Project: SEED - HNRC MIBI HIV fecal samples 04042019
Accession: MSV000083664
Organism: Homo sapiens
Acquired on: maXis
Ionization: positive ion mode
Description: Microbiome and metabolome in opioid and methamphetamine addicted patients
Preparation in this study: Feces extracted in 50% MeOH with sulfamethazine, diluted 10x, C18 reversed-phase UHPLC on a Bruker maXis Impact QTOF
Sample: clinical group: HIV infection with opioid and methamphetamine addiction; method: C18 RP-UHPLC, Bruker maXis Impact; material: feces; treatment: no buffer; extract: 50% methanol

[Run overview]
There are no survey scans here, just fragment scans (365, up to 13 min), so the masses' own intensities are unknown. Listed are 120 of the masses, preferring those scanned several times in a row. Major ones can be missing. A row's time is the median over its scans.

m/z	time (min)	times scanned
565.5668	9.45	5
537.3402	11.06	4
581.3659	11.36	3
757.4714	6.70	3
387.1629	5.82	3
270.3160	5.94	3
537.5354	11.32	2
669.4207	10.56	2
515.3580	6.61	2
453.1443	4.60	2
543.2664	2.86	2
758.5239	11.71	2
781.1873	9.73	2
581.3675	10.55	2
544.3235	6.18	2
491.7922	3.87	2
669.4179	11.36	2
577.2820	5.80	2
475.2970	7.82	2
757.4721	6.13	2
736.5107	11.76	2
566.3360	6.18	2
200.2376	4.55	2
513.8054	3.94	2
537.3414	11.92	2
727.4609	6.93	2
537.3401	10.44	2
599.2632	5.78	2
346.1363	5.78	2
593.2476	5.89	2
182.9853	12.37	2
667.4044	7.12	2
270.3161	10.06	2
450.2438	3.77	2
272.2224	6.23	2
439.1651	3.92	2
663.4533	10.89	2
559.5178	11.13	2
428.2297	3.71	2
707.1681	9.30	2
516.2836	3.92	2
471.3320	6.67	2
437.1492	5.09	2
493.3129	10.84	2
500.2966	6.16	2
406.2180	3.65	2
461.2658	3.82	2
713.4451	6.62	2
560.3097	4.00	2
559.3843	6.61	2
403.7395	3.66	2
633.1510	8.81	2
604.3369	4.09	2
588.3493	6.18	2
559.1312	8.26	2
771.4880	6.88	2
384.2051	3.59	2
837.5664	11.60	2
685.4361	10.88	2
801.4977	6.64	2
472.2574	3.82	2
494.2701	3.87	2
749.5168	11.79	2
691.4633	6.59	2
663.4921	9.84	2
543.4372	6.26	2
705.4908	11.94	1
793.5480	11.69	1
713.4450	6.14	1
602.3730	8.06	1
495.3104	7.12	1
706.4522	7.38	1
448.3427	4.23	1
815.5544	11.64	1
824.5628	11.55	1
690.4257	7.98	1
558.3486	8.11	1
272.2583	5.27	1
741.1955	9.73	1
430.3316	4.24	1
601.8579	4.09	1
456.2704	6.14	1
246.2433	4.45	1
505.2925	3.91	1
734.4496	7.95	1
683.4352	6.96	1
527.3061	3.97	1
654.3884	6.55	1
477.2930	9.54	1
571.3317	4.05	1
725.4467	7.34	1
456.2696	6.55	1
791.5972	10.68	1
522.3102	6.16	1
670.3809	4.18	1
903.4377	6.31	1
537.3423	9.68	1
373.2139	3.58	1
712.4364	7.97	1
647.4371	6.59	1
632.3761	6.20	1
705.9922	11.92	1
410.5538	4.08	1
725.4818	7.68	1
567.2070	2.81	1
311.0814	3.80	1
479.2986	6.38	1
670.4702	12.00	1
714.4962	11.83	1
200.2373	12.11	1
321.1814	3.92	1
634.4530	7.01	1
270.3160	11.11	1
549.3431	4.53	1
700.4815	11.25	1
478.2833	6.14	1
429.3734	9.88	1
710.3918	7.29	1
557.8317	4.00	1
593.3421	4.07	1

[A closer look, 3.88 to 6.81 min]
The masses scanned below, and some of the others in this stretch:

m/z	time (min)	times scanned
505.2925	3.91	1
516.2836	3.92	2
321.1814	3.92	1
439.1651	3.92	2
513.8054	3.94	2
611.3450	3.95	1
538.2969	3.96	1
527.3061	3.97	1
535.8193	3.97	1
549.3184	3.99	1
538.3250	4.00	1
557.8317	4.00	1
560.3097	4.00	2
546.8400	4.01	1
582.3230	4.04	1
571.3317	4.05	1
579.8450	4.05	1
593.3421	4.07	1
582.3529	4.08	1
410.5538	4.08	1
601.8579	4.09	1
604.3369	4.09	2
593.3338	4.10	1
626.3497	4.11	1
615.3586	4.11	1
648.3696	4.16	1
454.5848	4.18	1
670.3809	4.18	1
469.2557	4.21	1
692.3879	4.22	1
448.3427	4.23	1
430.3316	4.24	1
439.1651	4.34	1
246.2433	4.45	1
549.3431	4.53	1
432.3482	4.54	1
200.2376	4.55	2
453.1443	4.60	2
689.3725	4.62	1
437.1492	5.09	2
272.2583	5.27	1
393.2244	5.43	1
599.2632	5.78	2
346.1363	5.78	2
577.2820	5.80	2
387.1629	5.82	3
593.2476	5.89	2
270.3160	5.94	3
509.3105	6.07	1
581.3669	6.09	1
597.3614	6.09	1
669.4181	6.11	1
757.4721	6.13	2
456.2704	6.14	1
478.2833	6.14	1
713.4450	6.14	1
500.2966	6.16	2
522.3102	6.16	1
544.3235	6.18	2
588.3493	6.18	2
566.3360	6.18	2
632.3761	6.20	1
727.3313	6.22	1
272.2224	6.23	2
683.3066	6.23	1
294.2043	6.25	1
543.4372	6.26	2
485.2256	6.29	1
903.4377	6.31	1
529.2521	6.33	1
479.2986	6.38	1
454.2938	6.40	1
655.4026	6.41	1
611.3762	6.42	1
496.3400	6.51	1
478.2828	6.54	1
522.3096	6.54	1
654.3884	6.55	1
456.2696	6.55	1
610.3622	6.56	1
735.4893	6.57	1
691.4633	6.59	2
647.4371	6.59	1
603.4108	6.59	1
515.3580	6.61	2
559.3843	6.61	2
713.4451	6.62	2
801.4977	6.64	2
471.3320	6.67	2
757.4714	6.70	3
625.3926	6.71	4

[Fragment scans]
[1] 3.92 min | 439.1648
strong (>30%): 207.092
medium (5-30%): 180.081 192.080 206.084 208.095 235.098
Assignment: Tentatively CC(O)CCc1nc(Cl)c(CO)n1Cc1ccc(-c2ccccc2-c2nn[nH]n2)cc1 or a related isomer (C22H23ClN6O2, [M+H]+). Confidence 0.52.
Peak formulas, by exact mass:
  192.080 = C14H10N+
  180.081 = C13H10N+
Chance of each structure for C22H23ClN6O2 [M+H]+:
  CC(O)CCc1nc(Cl)c(CO)n1Cc1ccc(-c2ccccc2-c2nn[nH]n2)cc1: 0.41
  CCCC(O)c1nc(Cl)c(CO)n1Cc1ccc(-c2ccccc2-c2nn[nH]n2)cc1: 0.06
  none of these: 0.53

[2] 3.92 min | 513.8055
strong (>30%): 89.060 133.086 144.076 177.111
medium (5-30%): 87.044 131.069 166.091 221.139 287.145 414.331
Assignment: By mass alone: 89.060 C4H9O2+, 87.044 C4H7O2+. Commonly read as 89.060 (polyethylene glycol unit), though other structures fit.

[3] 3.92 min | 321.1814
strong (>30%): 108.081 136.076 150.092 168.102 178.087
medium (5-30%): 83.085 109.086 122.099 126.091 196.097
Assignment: Likely formula C17H24N2O4 ([M+H]+, ion C17H25N2O4+). Confidence 0.88.
Peak formulas, by exact mass:
  196.097 = C10H14NO3+
  178.087 = C10H12NO2+
  168.102 = C9H14NO2+
  150.092 = C9H12NO+
  136.076 = C8H10NO+
  126.091 = C7H12NO+
  108.081 = C7H10N+
  83.085 = C6H11+

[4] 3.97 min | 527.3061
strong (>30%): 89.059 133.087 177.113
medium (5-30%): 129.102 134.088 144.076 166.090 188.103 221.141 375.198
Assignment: By mass alone: 89.059 C4H9O2+. Commonly read as 89.059 (polyethylene glycol unit), though other structures fit.

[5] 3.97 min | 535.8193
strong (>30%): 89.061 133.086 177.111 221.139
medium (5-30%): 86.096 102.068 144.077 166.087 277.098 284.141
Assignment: By mass alone: 89.061 C4H9O2+, 86.096 C5H12N+. Commonly read as 89.061 (polyethylene glycol unit), though other structures fit.

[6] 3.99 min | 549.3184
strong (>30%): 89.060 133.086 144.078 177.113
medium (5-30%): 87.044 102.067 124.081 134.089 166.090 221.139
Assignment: By mass alone: 89.060 C4H9O2+, 87.044 C4H7O2+. Commonly read as 89.060 (polyethylene glycol unit), though other structures fit.

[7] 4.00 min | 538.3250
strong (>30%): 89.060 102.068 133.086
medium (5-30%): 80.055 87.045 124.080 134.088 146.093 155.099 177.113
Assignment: By mass alone: 89.060 C4H9O2+, 87.045 C4H7O2+. Commonly read as 89.060 (polyethylene glycol unit), though other structures fit.

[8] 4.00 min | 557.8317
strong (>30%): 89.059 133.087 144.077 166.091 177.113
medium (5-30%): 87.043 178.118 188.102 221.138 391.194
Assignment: By mass alone: 89.059 C4H9O2+, 87.043 C4H7O2+. Commonly read as 89.059 (polyethylene glycol unit), though other structures fit.

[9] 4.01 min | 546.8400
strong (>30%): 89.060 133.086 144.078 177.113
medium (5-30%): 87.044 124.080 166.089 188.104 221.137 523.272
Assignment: By mass alone: 89.060 C4H9O2+, 87.044 C4H7O2+. Commonly read as 89.060 (polyethylene glycol unit), though other structures fit.

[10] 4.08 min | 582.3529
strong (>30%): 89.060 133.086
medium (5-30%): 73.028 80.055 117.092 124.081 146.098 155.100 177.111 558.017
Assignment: By mass alone: 117.092 C6H13O2+, 89.060 C4H9O2+, 73.028 C3H5O2+. Commonly read as 89.060 (polyethylene glycol unit), though other structures fit.

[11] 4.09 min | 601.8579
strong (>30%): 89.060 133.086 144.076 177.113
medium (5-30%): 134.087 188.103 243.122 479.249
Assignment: By mass alone: 144.076 C5H10N3O2+, 89.060 C4H9O2+. Commonly read as 89.060 (polyethylene glycol unit), though other structures fit.

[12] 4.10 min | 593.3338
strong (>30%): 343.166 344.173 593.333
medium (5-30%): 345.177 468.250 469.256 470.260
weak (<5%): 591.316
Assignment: Likely formula C33H44N4O6 ([M+H]+, ion C33H45N4O6+). Confidence 0.73. Class: Tetrapyrroles and derivatives.
Peak formulas, by exact mass:
  593.333 = precursor
  469.256 = C28H37O6+
  344.173 = C22H22N3O+
  343.166 = C19H23N2O4+
Chance of each structure for C33H44N4O6 [M+H]+:
  CCC1=C(C)C(Cc2[nH]c(C=C3N=C(CC4NC(=O)C(C)C4CC)C(C)=C3CCC(=O)O)c(CCC(=O)O)c2C)NC1=O (in silico): 0.16
  none of these: 0.84

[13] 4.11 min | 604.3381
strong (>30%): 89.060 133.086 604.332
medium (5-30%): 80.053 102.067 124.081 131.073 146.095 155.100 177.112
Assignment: By mass alone: 89.060 C4H9O2+. Commonly read as 89.060 (polyethylene glycol unit), though other structures fit.

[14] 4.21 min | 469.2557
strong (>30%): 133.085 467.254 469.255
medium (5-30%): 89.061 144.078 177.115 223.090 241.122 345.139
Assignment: Best ion formula, uncertain: C24H33N6O4+. This ion alone may not settle the call. Confidence 0.65.
Peak formulas, by exact mass:
  469.255 = precursor
  241.122 = C16H17O2+

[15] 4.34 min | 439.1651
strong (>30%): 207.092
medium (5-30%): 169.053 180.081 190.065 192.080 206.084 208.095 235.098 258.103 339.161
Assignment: Tentatively CC(O)CCc1nc(Cl)c(CO)n1Cc1ccc(-c2ccccc2-c2nn[nH]n2)cc1 or a related isomer (C22H23ClN6O2, [M+H]+). Confidence 0.52.
Peak formulas, by exact mass:
  190.065 = C14H8N+
  180.081 = C13H10N+
  169.053 = C8H10ClN2+
Chance of each structure for C22H23ClN6O2 [M+H]+:
  CC(O)CCc1nc(Cl)c(CO)n1Cc1ccc(-c2ccccc2-c2nn[nH]n2)cc1: 0.41
  CCCC(O)c1nc(Cl)c(CO)n1Cc1ccc(-c2ccccc2-c2nn[nH]n2)cc1: 0.06
  none of these: 0.53

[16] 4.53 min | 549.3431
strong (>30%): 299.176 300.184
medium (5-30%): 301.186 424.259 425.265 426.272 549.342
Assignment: Likely formula C32H44N4O4 ([M+H]+, ion C32H45N4O4+). A better scan would help confirm this. Confidence 0.89.
Peak formulas, by exact mass:
  549.342 = precursor
  426.272 = C25H36N3O3+
  425.265 = C27H37O4+
  424.259 = C25H34N3O3+
  299.176 = C18H23N2O2+

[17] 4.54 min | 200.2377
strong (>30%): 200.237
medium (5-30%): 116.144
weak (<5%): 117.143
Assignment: The ion is C13H30N+. Confidence 1.00.
Peak formulas, by exact mass:
  200.237 = precursor
  116.144 = C7H18N+ loss of C6H12

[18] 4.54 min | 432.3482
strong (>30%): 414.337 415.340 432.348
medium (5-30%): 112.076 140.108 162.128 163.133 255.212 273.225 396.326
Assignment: Tentatively CC1CNC2C(C)C3C(CC4C5CCC6CC(O)CCC6(C)C5CCC43C)OC2(O)C1 or a related isomer (C27H45NO3, [M+H]+). Confidence 0.51.
Peak formulas, by exact mass:
  432.348 = precursor
  414.337 = C27H44NO2+ loss of H2O
  396.326 = C27H42NO+ loss of 2 H2O
  255.212 = C19H27+
  162.128 = C11H16N+
  140.108 = C8H14NO+
  112.076 = C6H10NO+
Chance of each structure for C27H45NO3 [M+H]+:
  CC1CNC2C(C)C3C(CC4C5CCC6CC(O)CCC6(C)C5CCC43C)OC2(O)C1: 0.35
  CC1CNC2(CC1O)OC1CC3C4CCC5CC(O)CCC5(C)C4CCC3(C)C1C2C: 0.06
  Peimine, CC1CCC2N(C1)CC1C3CC4C(CC(O)C5CC(O)CCC54C)C3CCC1C2(C)O: 0.03
  none of these: 0.56

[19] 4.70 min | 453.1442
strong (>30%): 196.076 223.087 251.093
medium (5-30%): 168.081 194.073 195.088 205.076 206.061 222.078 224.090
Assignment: Likely formula C22H21ClN6O3 ([M+H]+, ion C22H22ClN6O3+). Confidence 0.94. Class: Benzene and substituted derivatives.
Peak formulas, by exact mass:
  206.061 = C14H8NO+
  196.076 = C13H10NO+
  168.081 = C12H10N+
Chance of each structure for C22H21ClN6O3 [M+H]+:
  CCCCc1nc(Cl)c(C(=O)O)n1Cc1ccc(-c2ccccc2-c2nn[nH]n2)c(O)c1 (in silico): 0.09
  CCCCc1nc(Cl)c(C(=O)O)n1Cc1ccc(-c2ccc(O)cc2-c2nn[nH]n2)cc1: 0.08
  CCCCc1nc(Cl)c(C(=O)O)n1Cc1ccc(-c2cc(O)ccc2-c2nn[nH]n2)cc1 (in silico): 0.04
  none of these: 0.79

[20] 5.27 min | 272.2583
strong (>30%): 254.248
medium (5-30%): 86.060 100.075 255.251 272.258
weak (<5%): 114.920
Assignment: Likely formula C16H33NO2 ([M+H]+, ion C16H34NO2+). Confidence 0.81.
Peak formulas, by exact mass:
  272.258 = precursor
  254.248 = C16H32NO+ loss of H2O
  100.075 = C5H10NO+
  86.060 = C4H8NO+
Chance of each structure for C16H33NO2 [M+H]+:
  CCCCCCCCCCCCN1CCOC(O)C1 (in silico): 0.11
  none of these: 0.89

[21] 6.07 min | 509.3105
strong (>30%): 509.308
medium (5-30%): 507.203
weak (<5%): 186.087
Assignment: The ion is C26H46NaO8+. This ion alone may not settle the call.

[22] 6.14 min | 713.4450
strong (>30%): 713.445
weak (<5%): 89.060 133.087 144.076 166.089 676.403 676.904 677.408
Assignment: Best ion formula, uncertain: C36H66NaO12+. This ion alone may not settle the call.

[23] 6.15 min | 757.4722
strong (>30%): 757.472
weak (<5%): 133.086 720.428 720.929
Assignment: Best ion formula, uncertain: C38H70NaO13+. This ion alone may not settle the call.

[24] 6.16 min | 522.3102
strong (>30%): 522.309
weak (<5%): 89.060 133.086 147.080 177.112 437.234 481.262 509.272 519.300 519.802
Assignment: By mass alone: 89.060 C4H9O2+. Commonly read as 89.060 (polyethylene glycol unit), though other structures fit.

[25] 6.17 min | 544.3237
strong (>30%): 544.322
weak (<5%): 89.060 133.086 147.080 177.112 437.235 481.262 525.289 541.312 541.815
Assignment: By mass alone: 89.060 C4H9O2+. Commonly read as 89.060 (polyethylene glycol unit), though other structures fit.

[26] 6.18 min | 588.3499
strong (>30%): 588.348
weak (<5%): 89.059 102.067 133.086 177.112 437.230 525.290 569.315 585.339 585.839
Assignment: By mass alone: 89.059 C4H9O2+. Commonly read as 89.059 (polyethylene glycol unit), though other structures fit.

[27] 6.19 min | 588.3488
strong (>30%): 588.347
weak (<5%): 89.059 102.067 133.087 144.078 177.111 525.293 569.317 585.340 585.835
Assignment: By mass alone: 89.059 C4H9O2+. Commonly read as 89.059 (polyethylene glycol unit), though other structures fit.

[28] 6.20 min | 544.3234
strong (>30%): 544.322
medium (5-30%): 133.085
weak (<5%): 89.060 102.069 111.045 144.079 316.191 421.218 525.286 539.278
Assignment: By mass alone: 89.060 C4H9O2+. Commonly read as 89.060 (polyethylene glycol unit), though other structures fit. Formula candidates: C29H47NNaO7+, score 0.16.

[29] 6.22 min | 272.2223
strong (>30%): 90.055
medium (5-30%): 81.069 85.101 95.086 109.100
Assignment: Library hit: CCCCCCCCCCCC(=O)NC(C)C(=O)O; C15H29NO3; [M+H]+. Could also be N-Dodecanoyl-N-methylglycine.
Peak formulas, by exact mass:
  109.100 = C8H13+
  95.086 = C7H11+
  90.055 = C3H8NO2+
  85.101 = C6H13+
  81.069 = C6H9+

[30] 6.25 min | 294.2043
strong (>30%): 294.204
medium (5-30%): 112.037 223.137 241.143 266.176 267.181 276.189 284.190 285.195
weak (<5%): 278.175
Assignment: Comes out with scan 29, and together they fit one molecule, C15H29NO3, as [M+H]+ there and [M+Na]+ here. Going by this scan only: Likely N-Dodecanoyl-N-methylglycine, CCCCCCCCCCCC(=O)N(C)CC(=O)O or a close isomer (C15H29NO3, [M+Na]+).

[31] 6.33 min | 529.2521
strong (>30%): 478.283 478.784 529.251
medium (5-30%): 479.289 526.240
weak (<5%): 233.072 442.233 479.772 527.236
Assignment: Best ion formula, uncertain: C24H43NaO9P+. This ion alone may not settle the call. Some main peaks are unassigned, so the spectrum may be mixed.

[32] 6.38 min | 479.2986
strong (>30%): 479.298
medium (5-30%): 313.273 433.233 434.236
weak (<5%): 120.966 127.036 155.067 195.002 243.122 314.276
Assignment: The ion is C25H44NaO7+. This ion alone may not settle the call.

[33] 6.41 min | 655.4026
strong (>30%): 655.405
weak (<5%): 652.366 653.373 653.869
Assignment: Best ion formula, uncertain: C33H60NaO11+. This ion alone may not settle the call.

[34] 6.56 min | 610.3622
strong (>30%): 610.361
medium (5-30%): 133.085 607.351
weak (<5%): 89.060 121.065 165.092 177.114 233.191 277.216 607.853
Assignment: Best ion formula, uncertain: C33H48N5O6+. This ion alone may not settle the call. Confidence 0.78.
Peak formulas, by exact mass:
  277.216 = C18H29O2+
  233.191 = C16H25O+
  165.092 = C10H13O2+
  121.065 = C8H9O+

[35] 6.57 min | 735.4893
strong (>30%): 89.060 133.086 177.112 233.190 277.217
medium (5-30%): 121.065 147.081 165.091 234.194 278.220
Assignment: Tentatively CCCCCCCCc1ccc(OCCOCCOCCOCCOCCOCCOCCOCCOCCOCCOCCOCCO)cc1 or a related isomer (C38H70O13, [M+H]+). Confidence 0.51.
Peak formulas, by exact mass:
  277.217 = C18H29O2+
  233.190 = C16H25O+
  177.112 = C8H17O4+
  165.091 = C10H13O2+
  147.081 = C10H11O+
  133.086 = C6H13O3+
  121.065 = C8H9O+
  89.060 = C4H9O2+

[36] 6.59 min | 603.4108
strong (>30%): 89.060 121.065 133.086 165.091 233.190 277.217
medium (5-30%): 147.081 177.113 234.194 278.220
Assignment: Tentatively Igepal CA, CC(C)(C)CC(C)(C)c1ccc(OCCOCCOCCOCCOCCOCCOCCOCCOCCO)cc1 (C32H58O10, [M+H]+). Confidence 0.55.
Peak formulas, by exact mass:
  277.217 = C18H29O2+
  233.190 = C16H25O+
  177.113 = C8H17O4+
  165.091 = C10H13O2+
  147.081 = C10H11O+
  133.086 = C6H13O3+
  121.065 = C8H9O+
  89.060 = C4H9O2+
Chance of each structure for C32H58O10 [M+H]+:
  Igepal CA, CC(C)(C)CC(C)(C)c1ccc(OCCOCCOCCOCCOCCOCCOCCOCCOCCO)cc1: 0.55
  none of these: 0.45

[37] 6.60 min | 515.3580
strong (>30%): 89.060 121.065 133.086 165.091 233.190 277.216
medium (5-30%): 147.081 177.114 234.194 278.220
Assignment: Tentatively CC(C)(C)CC(C)(C)c1ccc(OCCOCCOCCOCCOCCOCCOCCO)cc1 (C28H50O8, [M+H]+). Confidence 0.65.
Peak formulas, by exact mass:
  277.216 = C18H29O2+
  233.190 = C16H25O+
  165.091 = C10H13O2+
  147.081 = C10H11O+
  121.065 = C8H9O+
Chance of each structure for C28H50O8 [M+H]+:
  CC(C)(C)CC(C)(C)c1ccc(OCCOCCOCCOCCOCCOCCOCCO)cc1: 0.65
  CCCCCCCCc1ccc(OCCOCCOCCOCCOCCOCCOCCO)cc1: 0.03
  none of these: 0.32

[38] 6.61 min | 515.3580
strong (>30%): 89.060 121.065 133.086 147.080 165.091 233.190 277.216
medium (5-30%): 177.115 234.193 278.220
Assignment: Tentatively CC(C)(C)CC(C)(C)c1ccc(OCCOCCOCCOCCOCCOCCOCCO)cc1 (C28H50O8, [M+H]+). Confidence 0.64.
Peak formulas, by exact mass:
  277.216 = C18H29O2+
  233.190 = C16H25O+
  165.091 = C10H13O2+
  147.080 = C10H11O+
  121.065 = C8H9O+
Chance of each structure for C28H50O8 [M+H]+:
  CC(C)(C)CC(C)(C)c1ccc(OCCOCCOCCOCCOCCOCCOCCO)cc1: 0.64
  CCCCCCCCc1ccc(OCCOCCOCCOCCOCCOCCOCCO)cc1: 0.03
  none of these: 0.33

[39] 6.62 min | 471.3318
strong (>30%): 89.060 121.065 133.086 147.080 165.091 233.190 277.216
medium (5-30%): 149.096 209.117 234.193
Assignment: Tentatively CC(C)(C)CC(C)(C)c1ccc(OCCOCCOCCOCCOCCOCCO)cc1 (C26H46O7, [M+H]+). Confidence 0.64.
Peak formulas, by exact mass:
  277.216 = C18H29O2+
  233.190 = C16H25O+
  209.117 = C12H17O3+
  165.091 = C10H13O2+
  149.096 = C10H13O+
  147.080 = C10H11O+
  121.065 = C8H9O+
Chance of each structure for C26H46O7 [M+H]+:
  CC(C)(C)CC(C)(C)c1ccc(OCCOCCOCCOCCOCCOCCO)cc1: 0.64
  none of these: 0.36

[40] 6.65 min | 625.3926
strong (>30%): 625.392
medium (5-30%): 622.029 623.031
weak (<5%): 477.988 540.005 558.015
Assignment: The ion is C32H58NaO10+. This ion alone may not settle the call.

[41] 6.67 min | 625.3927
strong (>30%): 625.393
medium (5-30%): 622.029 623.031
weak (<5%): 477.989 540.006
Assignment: The ion is C32H58NaO10+. This ion alone may not settle the call.

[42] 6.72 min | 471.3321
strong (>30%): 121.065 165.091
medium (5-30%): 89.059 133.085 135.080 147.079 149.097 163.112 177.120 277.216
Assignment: Tentatively CC(C)(C)CC(C)(C)c1ccc(OCCOCCOCCOCCOCCOCCO)cc1 (C26H46O7, [M+H]+). Confidence 0.62. Class: Benzene and substituted derivatives.
Peak formulas, by exact mass:
  277.216 = C18H29O2+
  165.091 = C10H13O2+
  163.112 = C11H15O+
  149.097 = C10H13O+
  147.079 = C10H11O+
  135.080 = C9H11O+
  121.065 = C8H9O+
Chance of each structure for C26H46O7 [M+H]+:
  CC(C)(C)CC(C)(C)c1ccc(OCCOCCOCCOCCOCCOCCO)cc1: 0.62
  none of these: 0.38

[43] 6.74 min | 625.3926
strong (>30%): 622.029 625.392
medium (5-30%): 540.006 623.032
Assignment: The ion is C32H58NaO10+. This ion alone may not settle the call. Some main peaks are unassigned, so the spectrum may be mixed.

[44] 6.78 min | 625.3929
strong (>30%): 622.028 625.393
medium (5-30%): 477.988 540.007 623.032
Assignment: The ion is C32H58NaO10+. This ion alone may not settle the call. Some main peaks are unassigned, so the spectrum may be mixed.

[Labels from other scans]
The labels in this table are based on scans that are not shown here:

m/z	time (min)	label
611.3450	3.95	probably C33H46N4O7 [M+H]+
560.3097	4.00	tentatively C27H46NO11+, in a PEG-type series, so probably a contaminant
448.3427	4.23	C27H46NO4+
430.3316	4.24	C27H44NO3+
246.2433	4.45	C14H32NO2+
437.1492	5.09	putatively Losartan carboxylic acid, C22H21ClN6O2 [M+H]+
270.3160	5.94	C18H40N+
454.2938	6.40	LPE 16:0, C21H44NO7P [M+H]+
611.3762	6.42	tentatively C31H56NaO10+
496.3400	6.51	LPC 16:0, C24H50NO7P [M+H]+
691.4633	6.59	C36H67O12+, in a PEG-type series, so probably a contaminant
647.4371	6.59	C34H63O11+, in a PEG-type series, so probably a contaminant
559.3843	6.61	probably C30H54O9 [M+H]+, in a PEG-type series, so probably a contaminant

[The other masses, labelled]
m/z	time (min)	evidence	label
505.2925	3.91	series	likely a PEG-type polymer or detergent, one of a series with steps of C2H4O
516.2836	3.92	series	likely a PEG-type polymer or detergent, one of a series with steps of C2H4O
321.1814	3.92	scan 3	probably C17H24N2O4 [M+H]+
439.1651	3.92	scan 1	tentatively CC(O)CCc1nc(Cl)c(CO)n1Cc1ccc(-c2ccccc2-c2nn[nH]n2)cc1 or an isomer, C22H23ClN6O2 [M+H]+
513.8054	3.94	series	likely a PEG-type polymer or detergent, one of a series with steps of C2H4O
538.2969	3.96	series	likely a PEG-type polymer or detergent, one of a series with steps of C2H4O
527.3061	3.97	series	likely a PEG-type polymer or detergent, one of a series with steps of C2H4O
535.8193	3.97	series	likely a PEG-type polymer or detergent, one of a series with steps of C2H4O
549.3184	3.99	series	likely a PEG-type polymer or detergent, one of a series with steps of C2H4O
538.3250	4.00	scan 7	not assigned
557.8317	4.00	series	likely a PEG-type polymer or detergent, one of a series with steps of C2H4O
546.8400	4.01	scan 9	not assigned
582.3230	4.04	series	likely a PEG-type polymer or detergent, one of a series with steps of C2H4O
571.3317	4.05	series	likely a PEG-type polymer or detergent, one of a series with steps of C2H4O
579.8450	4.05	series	likely a PEG-type polymer or detergent, one of a series with steps of C2H4O
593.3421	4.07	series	likely a PEG-type polymer or detergent, one of a series with steps of C2H4O
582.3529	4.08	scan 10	not assigned
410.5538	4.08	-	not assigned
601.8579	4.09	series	likely a PEG-type polymer or detergent, one of a series with steps of C2H4O
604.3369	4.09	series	likely a PEG-type polymer or detergent, one of a series with steps of C2H4O
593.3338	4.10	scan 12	probably C33H44N4O6 [M+H]+
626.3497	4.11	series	likely a PEG-type polymer or detergent, one of a series with steps of C2H4O
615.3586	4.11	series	likely a PEG-type polymer or detergent, one of a series with steps of C2H4O
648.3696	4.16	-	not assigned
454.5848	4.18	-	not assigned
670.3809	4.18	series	likely a PEG-type polymer or detergent, one of a series with steps of C2H4O
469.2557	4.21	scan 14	tentatively C24H33N6O4+
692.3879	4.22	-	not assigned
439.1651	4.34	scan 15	tentatively CC(O)CCc1nc(Cl)c(CO)n1Cc1ccc(-c2ccccc2-c2nn[nH]n2)cc1 or an isomer, C22H23ClN6O2 [M+H]+
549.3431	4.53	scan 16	probably C32H44N4O4 [M+H]+
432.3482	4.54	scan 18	tentatively CC1CNC2C(C)C3C(CC4C5CCC6CC(O)CCC6(C)C5CCC43C)OC2(O)C1 or an isomer, C27H45NO3 [M+H]+
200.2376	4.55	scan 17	C13H30N+
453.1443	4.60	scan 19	probably C22H21ClN6O3 [M+H]+
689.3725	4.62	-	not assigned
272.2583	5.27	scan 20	probably C16H33NO2 [M+H]+
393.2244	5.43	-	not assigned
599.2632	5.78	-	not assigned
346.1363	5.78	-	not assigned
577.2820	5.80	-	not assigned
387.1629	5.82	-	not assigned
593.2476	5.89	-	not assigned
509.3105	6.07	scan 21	probably C26H46NaO8+
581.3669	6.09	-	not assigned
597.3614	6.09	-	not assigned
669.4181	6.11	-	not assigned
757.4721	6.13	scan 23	tentatively C38H70NaO13+
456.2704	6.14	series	likely a PEG-type polymer or detergent, one of a series with steps of C2H4O
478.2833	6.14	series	likely a PEG-type polymer or detergent, one of a series with steps of C2H4O
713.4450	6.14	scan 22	tentatively C36H66NaO12+
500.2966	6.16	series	likely a PEG-type polymer or detergent, one of a series with steps of C2H4O
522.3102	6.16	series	likely a PEG-type polymer or detergent, one of a series with steps of C2H4O
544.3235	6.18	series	likely a PEG-type polymer or detergent, one of a series with steps of C2H4O
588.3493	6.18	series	likely a PEG-type polymer or detergent, one of a series with steps of C2H4O
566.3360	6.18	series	likely a PEG-type polymer or detergent, one of a series with steps of C2H4O
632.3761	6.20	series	likely a PEG-type polymer or detergent, one of a series with steps of C2H4O
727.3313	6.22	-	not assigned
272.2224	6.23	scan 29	putatively CCCCCCCCCCCC(=O)NC(C)C(=O)O or an isomer, C15H29NO3 [M+H]+
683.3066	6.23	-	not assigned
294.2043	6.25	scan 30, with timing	likely N-Dodecanoyl-N-methylglycine or an isomer, C15H29NO3 [M+Na]+, usually a lab contaminant, though it may just be [M+Na]+ of the molecule that gives 272.2224 (putatively CCCCCCCCCCCC(=O)NC(C)C(=O)O or an isomer)
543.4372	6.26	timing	probably [2M+H]+ of the molecule that gives 272.2224 (putatively CCCCCCCCCCCC(=O)NC(C)C(=O)O or an isomer)
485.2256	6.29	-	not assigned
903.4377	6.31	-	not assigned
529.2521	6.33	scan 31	tentatively C24H43NaO9P+ (the spectrum may be mixed)
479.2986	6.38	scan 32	probably C25H44NaO7+
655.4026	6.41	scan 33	tentatively C33H60NaO11+
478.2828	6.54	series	likely a PEG-type polymer or detergent, one of a series with steps of C2H4O
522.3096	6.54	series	likely a PEG-type polymer or detergent, one of a series with steps of C2H4O
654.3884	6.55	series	likely a PEG-type polymer or detergent, one of a series with steps of C2H4O
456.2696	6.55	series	likely a PEG-type polymer or detergent, one of a series with steps of C2H4O
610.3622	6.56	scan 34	tentatively C33H48N5O6+
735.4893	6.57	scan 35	tentatively CCCCCCCCc1ccc(OCCOCCOCCOCCOCCOCCOCCOCCOCCOCCOCCOCCO)cc1 or an isomer, C38H70O13 [M+H]+, usually a lab contaminant
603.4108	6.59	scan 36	tentatively Igepal CA, C32H58O10 [M+H]+, usually a lab contaminant
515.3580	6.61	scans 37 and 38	tentatively CC(C)(C)CC(C)(C)c1ccc(OCCOCCOCCOCCOCCOCCOCCO)cc1, C28H50O8 [M+H]+, usually a lab contaminant
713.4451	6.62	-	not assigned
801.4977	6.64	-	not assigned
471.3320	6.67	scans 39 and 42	tentatively CC(C)(C)CC(C)(C)c1ccc(OCCOCCOCCOCCOCCOCCO)cc1, C26H46O7 [M+H]+, usually a lab contaminant
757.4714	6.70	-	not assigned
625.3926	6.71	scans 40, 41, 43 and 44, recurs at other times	probably C32H58NaO10+ (perhaps background, or a peak's tail)

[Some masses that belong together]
- At 6.23 min, 2 masses probably come from one molecule, putatively CCCCCCCCCCCC(=O)NC(C)C(=O)O or an isomer (C15H29NO3): 272.2224 [M+H]+ and 543.4372 [2M+H]+.